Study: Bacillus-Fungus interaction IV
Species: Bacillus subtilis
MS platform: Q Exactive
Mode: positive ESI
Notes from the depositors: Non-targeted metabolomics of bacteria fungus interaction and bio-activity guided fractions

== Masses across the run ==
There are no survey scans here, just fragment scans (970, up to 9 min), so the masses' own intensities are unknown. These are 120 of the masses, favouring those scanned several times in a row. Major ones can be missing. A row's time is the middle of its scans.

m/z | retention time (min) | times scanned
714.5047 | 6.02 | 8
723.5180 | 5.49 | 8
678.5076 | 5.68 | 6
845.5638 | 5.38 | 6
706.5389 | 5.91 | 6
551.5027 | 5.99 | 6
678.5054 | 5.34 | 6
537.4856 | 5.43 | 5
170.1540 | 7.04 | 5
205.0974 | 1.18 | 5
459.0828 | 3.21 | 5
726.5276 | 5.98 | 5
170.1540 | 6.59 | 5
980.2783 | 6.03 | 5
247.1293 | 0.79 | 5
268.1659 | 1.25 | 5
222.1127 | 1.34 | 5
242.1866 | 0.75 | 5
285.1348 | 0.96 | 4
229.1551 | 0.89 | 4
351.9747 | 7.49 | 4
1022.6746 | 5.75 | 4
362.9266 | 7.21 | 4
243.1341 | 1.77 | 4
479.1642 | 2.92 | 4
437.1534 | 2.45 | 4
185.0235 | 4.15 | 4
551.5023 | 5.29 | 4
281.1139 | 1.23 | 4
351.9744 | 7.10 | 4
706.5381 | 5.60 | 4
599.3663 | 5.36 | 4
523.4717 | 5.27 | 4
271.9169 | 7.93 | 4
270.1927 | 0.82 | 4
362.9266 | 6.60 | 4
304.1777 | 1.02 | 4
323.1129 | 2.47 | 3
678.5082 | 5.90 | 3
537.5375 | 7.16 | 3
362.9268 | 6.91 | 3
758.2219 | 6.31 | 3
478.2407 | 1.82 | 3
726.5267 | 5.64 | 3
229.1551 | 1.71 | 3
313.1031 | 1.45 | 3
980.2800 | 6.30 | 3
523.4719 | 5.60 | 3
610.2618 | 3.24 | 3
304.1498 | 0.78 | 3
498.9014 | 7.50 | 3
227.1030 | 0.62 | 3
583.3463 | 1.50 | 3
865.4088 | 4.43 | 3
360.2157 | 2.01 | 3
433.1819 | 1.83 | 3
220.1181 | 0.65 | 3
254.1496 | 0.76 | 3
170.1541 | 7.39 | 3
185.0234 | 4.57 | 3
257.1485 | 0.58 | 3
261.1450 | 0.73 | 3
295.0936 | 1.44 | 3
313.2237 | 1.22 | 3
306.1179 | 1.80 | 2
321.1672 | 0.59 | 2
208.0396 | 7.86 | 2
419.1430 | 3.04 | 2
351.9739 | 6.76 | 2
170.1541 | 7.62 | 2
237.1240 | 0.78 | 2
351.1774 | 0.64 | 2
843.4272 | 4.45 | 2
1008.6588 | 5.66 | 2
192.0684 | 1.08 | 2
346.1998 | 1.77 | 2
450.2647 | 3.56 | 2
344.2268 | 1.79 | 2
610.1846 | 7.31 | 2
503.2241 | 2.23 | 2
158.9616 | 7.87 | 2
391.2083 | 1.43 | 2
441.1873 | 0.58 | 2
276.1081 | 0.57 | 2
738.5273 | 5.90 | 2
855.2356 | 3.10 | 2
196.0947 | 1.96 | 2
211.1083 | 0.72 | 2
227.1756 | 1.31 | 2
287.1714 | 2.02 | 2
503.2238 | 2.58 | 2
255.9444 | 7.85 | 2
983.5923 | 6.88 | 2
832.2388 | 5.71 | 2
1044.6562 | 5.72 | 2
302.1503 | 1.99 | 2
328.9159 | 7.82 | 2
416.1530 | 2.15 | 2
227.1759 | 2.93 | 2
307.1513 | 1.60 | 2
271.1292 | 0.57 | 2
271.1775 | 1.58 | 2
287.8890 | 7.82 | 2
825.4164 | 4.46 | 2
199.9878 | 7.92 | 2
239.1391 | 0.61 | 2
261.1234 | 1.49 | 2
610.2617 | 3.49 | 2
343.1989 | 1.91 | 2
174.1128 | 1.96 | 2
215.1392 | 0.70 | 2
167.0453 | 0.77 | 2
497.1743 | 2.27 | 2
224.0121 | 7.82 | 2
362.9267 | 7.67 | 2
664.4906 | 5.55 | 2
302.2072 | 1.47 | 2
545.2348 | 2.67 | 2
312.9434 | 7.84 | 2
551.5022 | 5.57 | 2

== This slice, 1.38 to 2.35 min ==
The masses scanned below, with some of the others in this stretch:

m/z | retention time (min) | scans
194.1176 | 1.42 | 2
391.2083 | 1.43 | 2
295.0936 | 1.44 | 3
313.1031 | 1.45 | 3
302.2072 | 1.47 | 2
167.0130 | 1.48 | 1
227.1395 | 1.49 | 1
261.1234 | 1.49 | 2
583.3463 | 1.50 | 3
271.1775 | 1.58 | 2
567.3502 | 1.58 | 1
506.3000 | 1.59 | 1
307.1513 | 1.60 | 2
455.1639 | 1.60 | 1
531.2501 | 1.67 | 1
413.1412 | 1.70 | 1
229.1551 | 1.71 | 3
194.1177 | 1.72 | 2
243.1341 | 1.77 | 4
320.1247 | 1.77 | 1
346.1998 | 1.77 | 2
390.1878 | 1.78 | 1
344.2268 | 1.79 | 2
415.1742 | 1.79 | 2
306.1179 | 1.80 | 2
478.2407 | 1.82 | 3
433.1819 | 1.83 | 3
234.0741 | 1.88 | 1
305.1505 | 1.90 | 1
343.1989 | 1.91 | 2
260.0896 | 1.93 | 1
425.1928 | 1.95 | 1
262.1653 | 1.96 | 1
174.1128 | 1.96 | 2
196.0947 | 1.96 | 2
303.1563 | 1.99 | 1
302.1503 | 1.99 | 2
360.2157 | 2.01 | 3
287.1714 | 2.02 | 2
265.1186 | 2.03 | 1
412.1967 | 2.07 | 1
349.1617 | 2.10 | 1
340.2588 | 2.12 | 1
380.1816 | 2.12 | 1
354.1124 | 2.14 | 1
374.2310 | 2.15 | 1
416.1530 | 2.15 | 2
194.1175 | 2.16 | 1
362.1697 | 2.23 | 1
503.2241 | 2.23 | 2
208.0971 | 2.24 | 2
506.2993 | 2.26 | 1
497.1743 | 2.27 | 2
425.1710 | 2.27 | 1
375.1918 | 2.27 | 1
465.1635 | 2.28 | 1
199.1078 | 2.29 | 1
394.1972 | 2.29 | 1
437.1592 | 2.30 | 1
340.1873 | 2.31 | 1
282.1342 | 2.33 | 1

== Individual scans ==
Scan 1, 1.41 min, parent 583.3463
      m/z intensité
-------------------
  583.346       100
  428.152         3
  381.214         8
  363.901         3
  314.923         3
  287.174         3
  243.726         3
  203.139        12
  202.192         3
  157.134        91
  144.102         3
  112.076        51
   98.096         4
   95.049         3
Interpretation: By mass alone: 157.134 C8H17N2O+, 112.076 C6H10NO+. Ranked ion formulas (unconfirmed): C27H47N6O8+ 0.08.

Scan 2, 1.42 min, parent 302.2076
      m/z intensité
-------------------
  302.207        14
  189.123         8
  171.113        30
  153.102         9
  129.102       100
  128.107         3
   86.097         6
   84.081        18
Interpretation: Ion C14H28N3O4+, likely [M+H]+ of C14H27N3O4; structure open.
Peak assignments:
  84.081 = C5H10N+
  86.097 = C5H12N+
  129.102 = C6H13N2O+
  153.102 = C8H13N2O+
  171.113 = C8H15N2O2+
  189.123 = C8H17N2O3+
  302.207 = C14H28N3O4+ (precursor)
Structure candidates for C14H27N3O4 [M+H]+, most likely first:
  CC(=O)NC(CCCCN)C(=O)NC(CC(C)C)C(=O)O (in silico) 0.08
  CCC(C)C(NC(=O)C(CCCCN)NC(C)=O)C(=O)O (in silico) 0.03
  other 0.89

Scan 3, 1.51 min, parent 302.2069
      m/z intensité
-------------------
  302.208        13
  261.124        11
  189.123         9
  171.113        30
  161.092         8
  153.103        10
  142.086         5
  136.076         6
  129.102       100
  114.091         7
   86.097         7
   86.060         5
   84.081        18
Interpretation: Ion C14H28N3O4+, likely [M+H]+ of C14H27N3O4; structure open.
Peak assignments:
  84.081 = C5H10N+
  86.060 = C4H8NO+
  86.097 = C5H12N+
  114.091 = C6H12NO+
  129.102 = C6H13N2O+
  136.076 = C8H10NO+
  142.086 = C7H12NO2+
  153.103 = C8H13N2O+
  161.092 = C6H13N2O3+
  171.113 = C8H15N2O2+
  189.123 = C8H17N2O3+
  302.208 = C14H28N3O4+ (precursor)
Structure candidates for C14H27N3O4 [M+H]+, most likely first:
  CC(=O)NC(CCCCN)C(=O)NC(CC(C)C)C(=O)O (in silico) 0.08
  CCC(C)C(NC(=O)C(CCCCN)NC(C)=O)C(=O)O (in silico) 0.03
  other 0.89

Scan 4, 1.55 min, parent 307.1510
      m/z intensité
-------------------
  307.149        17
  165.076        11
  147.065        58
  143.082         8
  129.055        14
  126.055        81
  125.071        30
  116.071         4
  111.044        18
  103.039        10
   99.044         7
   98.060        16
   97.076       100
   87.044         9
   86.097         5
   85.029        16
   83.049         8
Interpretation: By mass alone: 143.082 C6H11N2O2+, 126.055 C6H8NO2+, 125.071 C6H9N2O+, 103.039 C4H7O3+, 99.044 C5H7O2+, 97.076 C5H9N2+, 87.044 C4H7O2+, 85.029 C4H5O2+, 83.049 C5H7O+. Ranked ion formulas (unconfirmed): C12H23N2O7+ 0.35.

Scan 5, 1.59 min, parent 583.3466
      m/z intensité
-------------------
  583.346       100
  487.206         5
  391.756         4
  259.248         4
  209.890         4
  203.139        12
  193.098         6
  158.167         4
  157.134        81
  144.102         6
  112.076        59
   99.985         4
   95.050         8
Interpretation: By mass alone: 157.134 C8H17N2O+, 95.050 C6H7O+.

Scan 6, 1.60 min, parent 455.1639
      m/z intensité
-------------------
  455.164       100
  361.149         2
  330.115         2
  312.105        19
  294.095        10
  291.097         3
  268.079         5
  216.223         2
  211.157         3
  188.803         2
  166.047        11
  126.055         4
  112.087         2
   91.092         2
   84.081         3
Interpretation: Tentative composition C18H28N2NaO10+.
Peak assignments:
  84.081 = C5H10N+
  126.055 = C6H8NO2+
  166.047 = C6H9NNaO3+
  268.079 = C10H15NNaO6+
  291.097 = C12H16N2NaO5+
  294.095 = C12H17NNaO6+
  312.105 = C12H19NNaO7+
  330.115 = C12H21NNaO8+
  455.164 = C18H28N2NaO10+ (precursor)
Structure candidates for C18H28N2O10 [M+Na]+, most likely first:
  O=C(CN1CCCC1=O)OCC(O)C(O)C(O)C(O)COC(=O)CN1CCCC1=O (in silico) 0.13
  other 0.87

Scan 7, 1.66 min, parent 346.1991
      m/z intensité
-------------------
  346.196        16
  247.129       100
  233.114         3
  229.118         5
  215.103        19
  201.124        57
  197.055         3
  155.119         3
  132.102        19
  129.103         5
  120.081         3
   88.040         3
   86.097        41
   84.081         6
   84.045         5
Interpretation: Tentative composition C15H28N3O6+.
Peak assignments:
  84.045 = C4H6NO+
  84.081 = C5H10N+
  86.097 = C5H12N+
  129.103 = C6H13N2O+
  132.102 = C6H14NO2+
  201.124 = C9H17N2O3+
  215.103 = C9H15N2O4+
  229.118 = C10H17N2O4+
  247.129 = C10H19N2O5+ (C5H9NO lost)
  346.196 = C15H28N3O6+ (precursor)
Structure candidates for C15H27N3O6 [M+H]+, most likely first:
  Leu-Asp-Val, CC(C)CC(N)C(=O)NC(CC(=O)O)C(=O)NC(C(=O)O)C(C)C 0.04
  Ile-Asp-Val, CCC(C)C(N)C(=O)NC(CC(=O)O)C(=O)NC(C(=O)O)C(C)C 0.04
  Val-Asp-Ile, CCC(C)C(NC(=O)C(CC(=O)O)NC(=O)C(N)C(C)C)C(=O)O 0.04
  Val-Asp-Leu, CC(C)CC(NC(=O)C(CC(=O)O)NC(=O)C(N)C(C)C)C(=O)O 0.03
  other 0.85

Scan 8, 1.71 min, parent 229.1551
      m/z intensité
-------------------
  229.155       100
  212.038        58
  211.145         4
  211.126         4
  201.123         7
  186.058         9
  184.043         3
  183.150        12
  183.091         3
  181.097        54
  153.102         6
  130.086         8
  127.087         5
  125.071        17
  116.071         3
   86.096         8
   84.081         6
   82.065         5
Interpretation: Ion C11H21N2O3+, likely [M+H]+ of C11H20N2O3; structure open.
Peak assignments:
  82.065 = C5H8N+
  84.081 = C5H10N+
  86.096 = C5H12N+
  116.071 = C5H10NO2+
  125.071 = C6H9N2O+
  127.087 = C6H11N2O+
  130.086 = C6H12NO2+ (C5H9NO lost)
  153.102 = C8H13N2O+ (C3H8O2 lost)
  181.097 = C9H13N2O2+
  183.150 = C10H19N2O+ (CH2O2 lost)
  201.123 = C9H17N2O3+ (C2H4 lost)
  211.145 = C11H19N2O2+ (H2O lost)
  229.155 = C11H21N2O3+ (precursor)

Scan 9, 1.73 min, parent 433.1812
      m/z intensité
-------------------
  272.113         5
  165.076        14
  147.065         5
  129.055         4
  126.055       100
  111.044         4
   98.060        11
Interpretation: Tentative composition C18H29N2O10+.
Peak assignments:
  98.060 = C5H8NO+
  111.044 = C6H7O2+
  126.055 = C6H8NO2+
  129.055 = C6H9O3+
  147.065 = C6H11O4+
  165.076 = C6H13O5+
  272.113 = C12H18NO6+

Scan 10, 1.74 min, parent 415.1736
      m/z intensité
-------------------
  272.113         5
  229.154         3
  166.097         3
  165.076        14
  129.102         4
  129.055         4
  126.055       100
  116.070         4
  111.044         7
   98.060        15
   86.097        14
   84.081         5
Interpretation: Tentative composition C18H27N2O9+. Another ion of the same compound would help confirm this.
Peak assignments:
  84.081 = C5H10N+
  86.097 = C5H12N+
  98.060 = C5H8NO+
  111.044 = C6H7O2+
  116.070 = C5H10NO2+
  126.055 = C6H8NO2+
  129.055 = C6H9O3+
  165.076 = C6H13O5+
  272.113 = C12H18NO6+

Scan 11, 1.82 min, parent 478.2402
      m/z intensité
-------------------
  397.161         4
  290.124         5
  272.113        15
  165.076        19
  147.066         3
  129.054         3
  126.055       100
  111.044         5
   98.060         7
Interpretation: By mass alone: 126.055 C6H8NO2+, 98.060 C5H8NO+. Ranked ion formulas (unconfirmed): C20H36N3O10+ 0.38.

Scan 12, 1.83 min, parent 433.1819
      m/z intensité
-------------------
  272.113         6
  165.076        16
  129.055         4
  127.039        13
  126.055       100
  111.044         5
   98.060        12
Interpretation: Tentative composition C18H29N2O10+.
Peak assignments:
  98.060 = C5H8NO+
  111.044 = C6H7O2+
  126.055 = C6H8NO2+
  127.039 = C6H7O3+
  165.076 = C6H13O5+
  272.113 = C12H18NO6+

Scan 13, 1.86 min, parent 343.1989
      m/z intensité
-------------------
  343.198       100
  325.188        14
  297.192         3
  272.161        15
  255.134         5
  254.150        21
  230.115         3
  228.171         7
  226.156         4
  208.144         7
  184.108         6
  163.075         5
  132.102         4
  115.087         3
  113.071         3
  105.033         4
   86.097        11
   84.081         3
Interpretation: Neutral losses: H2O to 325.188, CH2O2 to 297.192. Ranked ion formulas (unconfirmed): C15H27N4O5+ 0.65. Top candidate: [M+H]+ of C15H26N4O5. Under C15H27N4O5+: peaks explained: 325.188 C15H25N4O4+, 297.192 C14H25N4O3+, 272.161 C12H22N3O4+, 255.134 C12H19N2O4+, 254.150 C12H20N3O3+, 230.115 C9H16N3O4+, 228.171 C11H22N3O2+, 226.156 C11H20N3O2+, 208.144 C11H18N3O+, 184.108 C8H14N3O2+, 163.075 C10H11O2+, 132.102 C6H14NO2+, 115.087 C5H11N2O+, 113.071 C5H9N2O+, 105.033 C7H5O+, 86.097 C5H12N+, 84.081 C5H10N+.

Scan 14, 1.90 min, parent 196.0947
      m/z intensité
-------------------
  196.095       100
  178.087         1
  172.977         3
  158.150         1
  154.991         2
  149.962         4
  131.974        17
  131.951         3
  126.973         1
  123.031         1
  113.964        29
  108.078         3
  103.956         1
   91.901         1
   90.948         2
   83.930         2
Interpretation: Ion formula C8H15NNaO3+; adduct and structure open. Another ion of the same compound would help confirm this.

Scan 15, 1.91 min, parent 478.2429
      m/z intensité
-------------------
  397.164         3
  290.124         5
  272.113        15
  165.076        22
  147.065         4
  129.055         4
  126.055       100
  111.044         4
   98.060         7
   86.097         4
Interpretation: Tentative composition C26H32N5O4+. Another ion of the same compound would help confirm this.
Peak assignments:
  98.060 = C5H8NO+
  111.044 = C6H7O2+
  126.055 = C6H8NO2+
  129.055 = C6H9O3+
  147.065 = C6H11O4+
  290.124 = C13H16N5O3+

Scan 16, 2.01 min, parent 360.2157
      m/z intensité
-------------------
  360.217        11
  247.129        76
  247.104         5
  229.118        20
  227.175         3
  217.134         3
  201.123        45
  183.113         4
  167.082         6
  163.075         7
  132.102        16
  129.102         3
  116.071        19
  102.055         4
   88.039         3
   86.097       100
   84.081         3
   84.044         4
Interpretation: Ion C16H30N3O6+, likely [M+H]+ of C16H29N3O6; structure open.
Peak assignments:
  86.097 = C5H12N+
  102.055 = C4H8NO2+
  116.071 = C5H10NO2+
  132.102 = C6H14NO2+
  163.075 = C10H11O2+
  167.082 = C8H11N2O2+
  183.113 = C9H15N2O2+
  201.123 = C9H17N2O3+
  229.118 = C10H17N2O4+
  247.129 = C10H19N2O5+
  360.217 = C16H30N3O6+ (precursor)
Structure candidates for C16H29N3O6 [M+H]+, most likely first:
  Leu-Asp-Leu, CC(C)CC(N)C(=O)NC(CC(=O)O)C(=O)NC(CC(C)C)C(=O)O 0.05
  Leu-Asp-Ile, CCC(C)C(NC(=O)C(CC(=O)O)NC(=O)C(N)CC(C)C)C(=O)O 0.04
  Ile-Asp-Leu, CCC(C)C(N)C(=O)NC(CC(=O)O)C(=O)NC(CC(C)C)C(=O)O 0.03
  other 0.88

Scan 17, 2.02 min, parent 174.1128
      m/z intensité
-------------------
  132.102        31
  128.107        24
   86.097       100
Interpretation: Tentatively N-acetyl-l-leucine, CC(=O)NC(CC(C)C)C(=O)O or a related isomer (C8H15NO3, [M+H]+).
Peak assignments:
  86.097 = C5H12N+ (C3H4O3 lost)
  128.107 = C7H14NO+ (CH2O2 lost)
  132.102 = C6H14NO2+ (C2H2O lost)

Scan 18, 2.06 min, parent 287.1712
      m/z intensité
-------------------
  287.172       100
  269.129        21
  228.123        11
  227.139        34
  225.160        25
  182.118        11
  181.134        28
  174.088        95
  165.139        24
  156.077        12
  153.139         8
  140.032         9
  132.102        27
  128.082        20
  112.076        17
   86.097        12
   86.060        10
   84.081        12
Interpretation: Ion C12H23N4O4+, likely [M+H]+ of C12H22N4O4; structure open.
Peak assignments:
  84.081 = C5H10N+
  86.060 = C4H8NO+
  86.097 = C5H12N+
  112.076 = C6H10NO+
  128.082 = C5H10N3O+
  132.102 = C6H14NO2+
  153.139 = C9H17N2+
  156.077 = C6H10N3O2+
  165.139 = C10H17N2+
  174.088 = C6H12N3O3+
  181.134 = C10H17N2O+
  182.118 = C10H16NO2+
  227.139 = C11H19N2O3+ (CH4N2O lost)
  228.123 = C11H18NO4+ (CH5N3 lost)
  287.172 = C12H23N4O4+ (precursor)

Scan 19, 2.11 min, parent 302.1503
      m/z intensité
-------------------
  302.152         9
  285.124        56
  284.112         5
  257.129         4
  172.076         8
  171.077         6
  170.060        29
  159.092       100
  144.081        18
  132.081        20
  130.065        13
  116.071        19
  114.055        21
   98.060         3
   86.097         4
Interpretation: Level 3: C16H19N3O3 | [M+H]+ | trp-pro or isomer | NC(Cc1c[nH]c2ccccc12)C(=O)N1CCCC1C(=O)O.
Peak assignments:
  132.081 = C9H10N+
  144.081 = C10H10N+
  159.092 = C10H11N2+
  170.060 = C11H8NO+
  257.129 = C15H17N2O2+ (CH3NO lost)
  285.124 = C16H17N2O3+ (NH3 lost)
  302.152 = C16H20N3O3+ (precursor)

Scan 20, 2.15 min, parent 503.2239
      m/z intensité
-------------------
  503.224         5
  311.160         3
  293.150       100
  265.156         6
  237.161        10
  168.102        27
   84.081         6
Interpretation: Ranked ion formulas (unconfirmed): C22H35N2O11+ 0.75; C23H39N2O6S2+ 0.17. Top candidate: [M+H]+ of C22H34N2O11. Under C22H35N2O11+: fragment formulas: 293.150 C15H21N2O4+, 265.156 C14H21N2O3+, 237.161 C13H21N2O2+, 168.102 C9H14NO2+, 84.081 C5H10N+.

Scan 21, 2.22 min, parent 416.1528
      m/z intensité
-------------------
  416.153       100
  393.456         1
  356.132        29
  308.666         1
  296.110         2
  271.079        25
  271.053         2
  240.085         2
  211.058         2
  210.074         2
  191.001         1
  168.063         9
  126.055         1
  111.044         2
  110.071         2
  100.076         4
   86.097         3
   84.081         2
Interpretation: Neutral losses: C2H4O2 to 356.132. By mass alone: 111.044 C6H7O2+, 110.071 C5H8N3+, 86.097 C5H12N+, 84.081 C5H10N+. Ranked ion formulas (unconfirmed): C16H27NNaO10+ 0.45.

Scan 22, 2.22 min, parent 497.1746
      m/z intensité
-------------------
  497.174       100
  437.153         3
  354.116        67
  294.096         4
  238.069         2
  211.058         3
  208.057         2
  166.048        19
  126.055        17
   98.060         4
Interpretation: Ion C20H30N2NaO11+, likely [M+Na]+ of C20H30N2O11; structure open.
Peak assignments:
  98.060 = C5H8NO+
  126.055 = C6H8NO2+
  166.048 = C6H9NNaO3+
  294.096 = C12H17NNaO6+
  354.116 = C14H21NNaO8+
  437.153 = C18H26N2NaO9+ (C2H4O2 lost)
  497.174 = C20H30N2NaO11+ (precursor)

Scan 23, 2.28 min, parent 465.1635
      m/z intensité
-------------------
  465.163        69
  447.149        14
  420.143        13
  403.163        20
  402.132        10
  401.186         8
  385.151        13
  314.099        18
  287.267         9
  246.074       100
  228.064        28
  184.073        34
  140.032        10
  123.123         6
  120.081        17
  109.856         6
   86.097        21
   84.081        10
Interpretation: Neutral losses: CH3NO to 420.143. By mass alone: 120.081 C8H10N+, 86.097 C5H12N+, 84.081 C5H10N+. Often a marker: 120.081 (phenylalanine immonium); isomers are possible. Ranked ion formulas (unconfirmed): C23H26N2NaO7+ 0.46.

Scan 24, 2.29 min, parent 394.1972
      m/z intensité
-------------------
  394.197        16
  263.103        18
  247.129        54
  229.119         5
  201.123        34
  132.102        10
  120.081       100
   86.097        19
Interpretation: Ion C19H28N3O6+, likely [M+H]+ of C19H27N3O6; structure open. Class: Polypeptides.
Peak assignments:
  86.097 = C5H12N+
  120.081 = C8H10N+
  132.102 = C6H14NO2+
  201.123 = C9H17N2O3+
  229.119 = C10H17N2O4+
  247.129 = C10H19N2O5+
  263.103 = C13H15N2O4+
  394.197 = C19H28N3O6+ (precursor)
Structure candidates for C19H27N3O6 [M+H]+, most likely first:
  Phe-Asp-Ile, CCC(C)C(NC(=O)C(CC(=O)O)NC(=O)C(N)Cc1ccccc1)C(=O)O 0.19
  Phe-Asp-Leu, CC(C)CC(NC(=O)C(CC(=O)O)NC(=O)C(N)Cc1ccccc1)C(=O)O 0.13
  other 0.68

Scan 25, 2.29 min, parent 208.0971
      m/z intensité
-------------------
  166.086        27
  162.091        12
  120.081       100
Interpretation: [M+H]+, C11H13NO3, CC(=O)NC(Cc1ccccc1)C(=O)O, N-acetylphenylalanine [level 2].
Peak assignments:
  120.081 = C8H10N+ phenylalanine immonium
  162.091 = C10H12NO+ (CH2O2 lost)
  166.086 = C9H12NO2+ (C2H2O lost)

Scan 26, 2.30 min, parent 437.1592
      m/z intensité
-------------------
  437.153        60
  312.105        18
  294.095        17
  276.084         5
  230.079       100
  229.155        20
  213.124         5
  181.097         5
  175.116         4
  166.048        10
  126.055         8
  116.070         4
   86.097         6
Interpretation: By mass alone: 126.055 C6H8NO2+, 86.097 C5H12N+.

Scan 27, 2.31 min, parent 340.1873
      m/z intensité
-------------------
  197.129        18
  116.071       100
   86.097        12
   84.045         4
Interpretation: Tentatively CCC(C)C(NC(=O)C1CCC(=O)N1)C(=O)N1CCCC1C(=O)O or a related isomer (C16H25N3O5, [M+H]+).
Peak assignments:
  84.045 = C4H6NO+
  86.097 = C5H12N+
  116.071 = C5H10NO2+
  197.129 = C10H17N2O2+

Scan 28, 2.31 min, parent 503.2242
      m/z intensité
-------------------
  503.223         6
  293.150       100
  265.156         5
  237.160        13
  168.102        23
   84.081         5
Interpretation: Ranked ion formulas (unconfirmed): C22H35N2O11+ 0.73. Top candidate: [M+H]+ of C22H34N2O11. Under C22H35N2O11+: fragment formulas: 293.150 C15H21N2O4+, 265.156 C14H21N2O3+, 237.160 C13H21N2O2+, 168.102 C9H14NO2+, 84.081 C5H10N+.

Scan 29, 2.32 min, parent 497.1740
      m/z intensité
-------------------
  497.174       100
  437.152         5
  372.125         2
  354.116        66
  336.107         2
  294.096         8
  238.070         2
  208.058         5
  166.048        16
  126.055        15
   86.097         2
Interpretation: Ion C20H30N2NaO11+, likely [M+Na]+ of C20H30N2O11; structure open.
Peak assignments:
  126.055 = C6H8NO2+
  166.048 = C6H9NNaO3+
  208.058 = C8H11NNaO4+
  294.096 = C12H17NNaO6+
  354.116 = C14H21NNaO8+
  437.152 = C18H26N2NaO9+ (C2H4O2 lost)
  497.174 = C20H30N2NaO11+ (precursor)

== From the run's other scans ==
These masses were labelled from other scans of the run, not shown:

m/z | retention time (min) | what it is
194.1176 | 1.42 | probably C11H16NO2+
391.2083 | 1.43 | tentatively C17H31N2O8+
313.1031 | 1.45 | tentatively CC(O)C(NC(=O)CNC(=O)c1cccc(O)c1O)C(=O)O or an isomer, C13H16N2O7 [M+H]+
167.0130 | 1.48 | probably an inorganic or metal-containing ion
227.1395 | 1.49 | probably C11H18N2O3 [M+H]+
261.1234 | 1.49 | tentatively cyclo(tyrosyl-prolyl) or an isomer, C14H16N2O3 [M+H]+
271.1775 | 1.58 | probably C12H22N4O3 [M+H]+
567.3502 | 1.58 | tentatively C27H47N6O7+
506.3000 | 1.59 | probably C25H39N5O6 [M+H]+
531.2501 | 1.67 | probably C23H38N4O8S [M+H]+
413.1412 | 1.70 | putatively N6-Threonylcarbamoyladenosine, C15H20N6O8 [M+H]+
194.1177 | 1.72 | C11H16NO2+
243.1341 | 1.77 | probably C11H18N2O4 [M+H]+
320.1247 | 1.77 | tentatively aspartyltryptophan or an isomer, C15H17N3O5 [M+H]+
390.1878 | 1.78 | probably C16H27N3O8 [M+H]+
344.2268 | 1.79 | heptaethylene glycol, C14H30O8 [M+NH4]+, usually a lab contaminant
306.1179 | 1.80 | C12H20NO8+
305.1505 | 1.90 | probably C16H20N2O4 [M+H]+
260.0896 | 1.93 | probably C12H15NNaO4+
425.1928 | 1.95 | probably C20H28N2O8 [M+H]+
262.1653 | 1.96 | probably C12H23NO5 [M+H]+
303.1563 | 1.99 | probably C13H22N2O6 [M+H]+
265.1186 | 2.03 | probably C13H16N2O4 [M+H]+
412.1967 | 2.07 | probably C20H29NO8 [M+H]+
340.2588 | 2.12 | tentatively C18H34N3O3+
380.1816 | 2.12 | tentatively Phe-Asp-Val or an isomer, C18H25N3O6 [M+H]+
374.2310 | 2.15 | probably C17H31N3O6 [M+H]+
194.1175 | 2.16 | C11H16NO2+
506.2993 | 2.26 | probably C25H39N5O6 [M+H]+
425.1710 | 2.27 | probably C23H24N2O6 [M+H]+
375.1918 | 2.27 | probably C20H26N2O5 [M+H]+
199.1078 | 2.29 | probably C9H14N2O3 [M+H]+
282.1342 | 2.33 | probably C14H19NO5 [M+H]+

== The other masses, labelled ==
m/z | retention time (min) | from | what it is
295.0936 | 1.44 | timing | probably [M+H-H2O]+ of the molecule that gives 313.1031 (tentatively CC(O)C(NC(=O)CNC(=O)c1cccc(O)c1O)C(=O)O or an isomer)
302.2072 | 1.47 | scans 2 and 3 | probably C14H27N3O4 [M+H]+
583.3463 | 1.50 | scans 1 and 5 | unknown
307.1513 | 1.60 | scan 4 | unknown
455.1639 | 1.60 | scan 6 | tentatively C18H28N2NaO10+
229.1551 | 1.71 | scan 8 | probably C11H20N2O3 [M+H]+
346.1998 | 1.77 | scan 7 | tentatively C15H28N3O6+
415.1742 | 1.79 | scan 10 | tentatively C18H27N2O9+
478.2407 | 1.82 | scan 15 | tentatively C26H32N5O4+
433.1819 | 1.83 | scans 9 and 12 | tentatively C18H29N2O10+
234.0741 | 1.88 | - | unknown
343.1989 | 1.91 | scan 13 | unknown
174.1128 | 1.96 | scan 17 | tentatively N-acetyl-l-leucine or an isomer, C8H15NO3 [M+H]+
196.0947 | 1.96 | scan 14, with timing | probably [M+Na]+ of the molecule that gives 174.1128 (tentatively N-acetyl-l-leucine or an isomer)
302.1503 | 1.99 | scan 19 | tentatively trp-pro or an isomer, C16H19N3O3 [M+H]+
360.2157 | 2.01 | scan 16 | probably C16H29N3O6 [M+H]+
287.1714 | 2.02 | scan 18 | probably C12H22N4O4 [M+H]+
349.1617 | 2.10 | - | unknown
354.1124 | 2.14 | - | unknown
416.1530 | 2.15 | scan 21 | unknown
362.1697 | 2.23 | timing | probably [M+Na]+ of the molecule that gives 340.1873 (tentatively CCC(C)C(NC(=O)C1CCC(=O)N1)C(=O)N1CCCC1C(=O)O or an isomer)
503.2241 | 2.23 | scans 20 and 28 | unknown
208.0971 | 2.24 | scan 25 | putatively N-acetylphenylalanine, C11H13NO3 [M+H]+
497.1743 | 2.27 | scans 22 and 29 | probably C20H30N2O11 [M+Na]+
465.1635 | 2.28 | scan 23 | unknown
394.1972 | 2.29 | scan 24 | probably C19H27N3O6 [M+H]+
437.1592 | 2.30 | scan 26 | unknown
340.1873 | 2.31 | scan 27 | tentatively CCC(C)C(NC(=O)C1CCC(=O)N1)C(=O)N1CCCC1C(=O)O or an isomer, C16H25N3O5 [M+H]+

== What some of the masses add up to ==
- At 1.45 min, 2 masses probably come from one molecule, tentatively CC(O)C(NC(=O)CNC(=O)c1cccc(O)c1O)C(=O)O or an isomer (C13H16N2O7): 313.1031 [M+H]+ and 295.0936 [M+H-H2O]+.
- At 1.96 min, 2 masses probably come from one molecule, tentatively N-acetyl-l-leucine or an isomer (C8H15NO3): 174.1128 [M+H]+ and 196.0947 [M+Na]+.
- At 2.31 min, 2 masses probably come from one molecule, tentatively CCC(C)C(NC(=O)C1CCC(=O)N1)C(=O)N1CCCC1C(=O)O or an isomer (C16H25N3O5): 340.1873 [M+H]+ and 362.1697 [M+Na]+.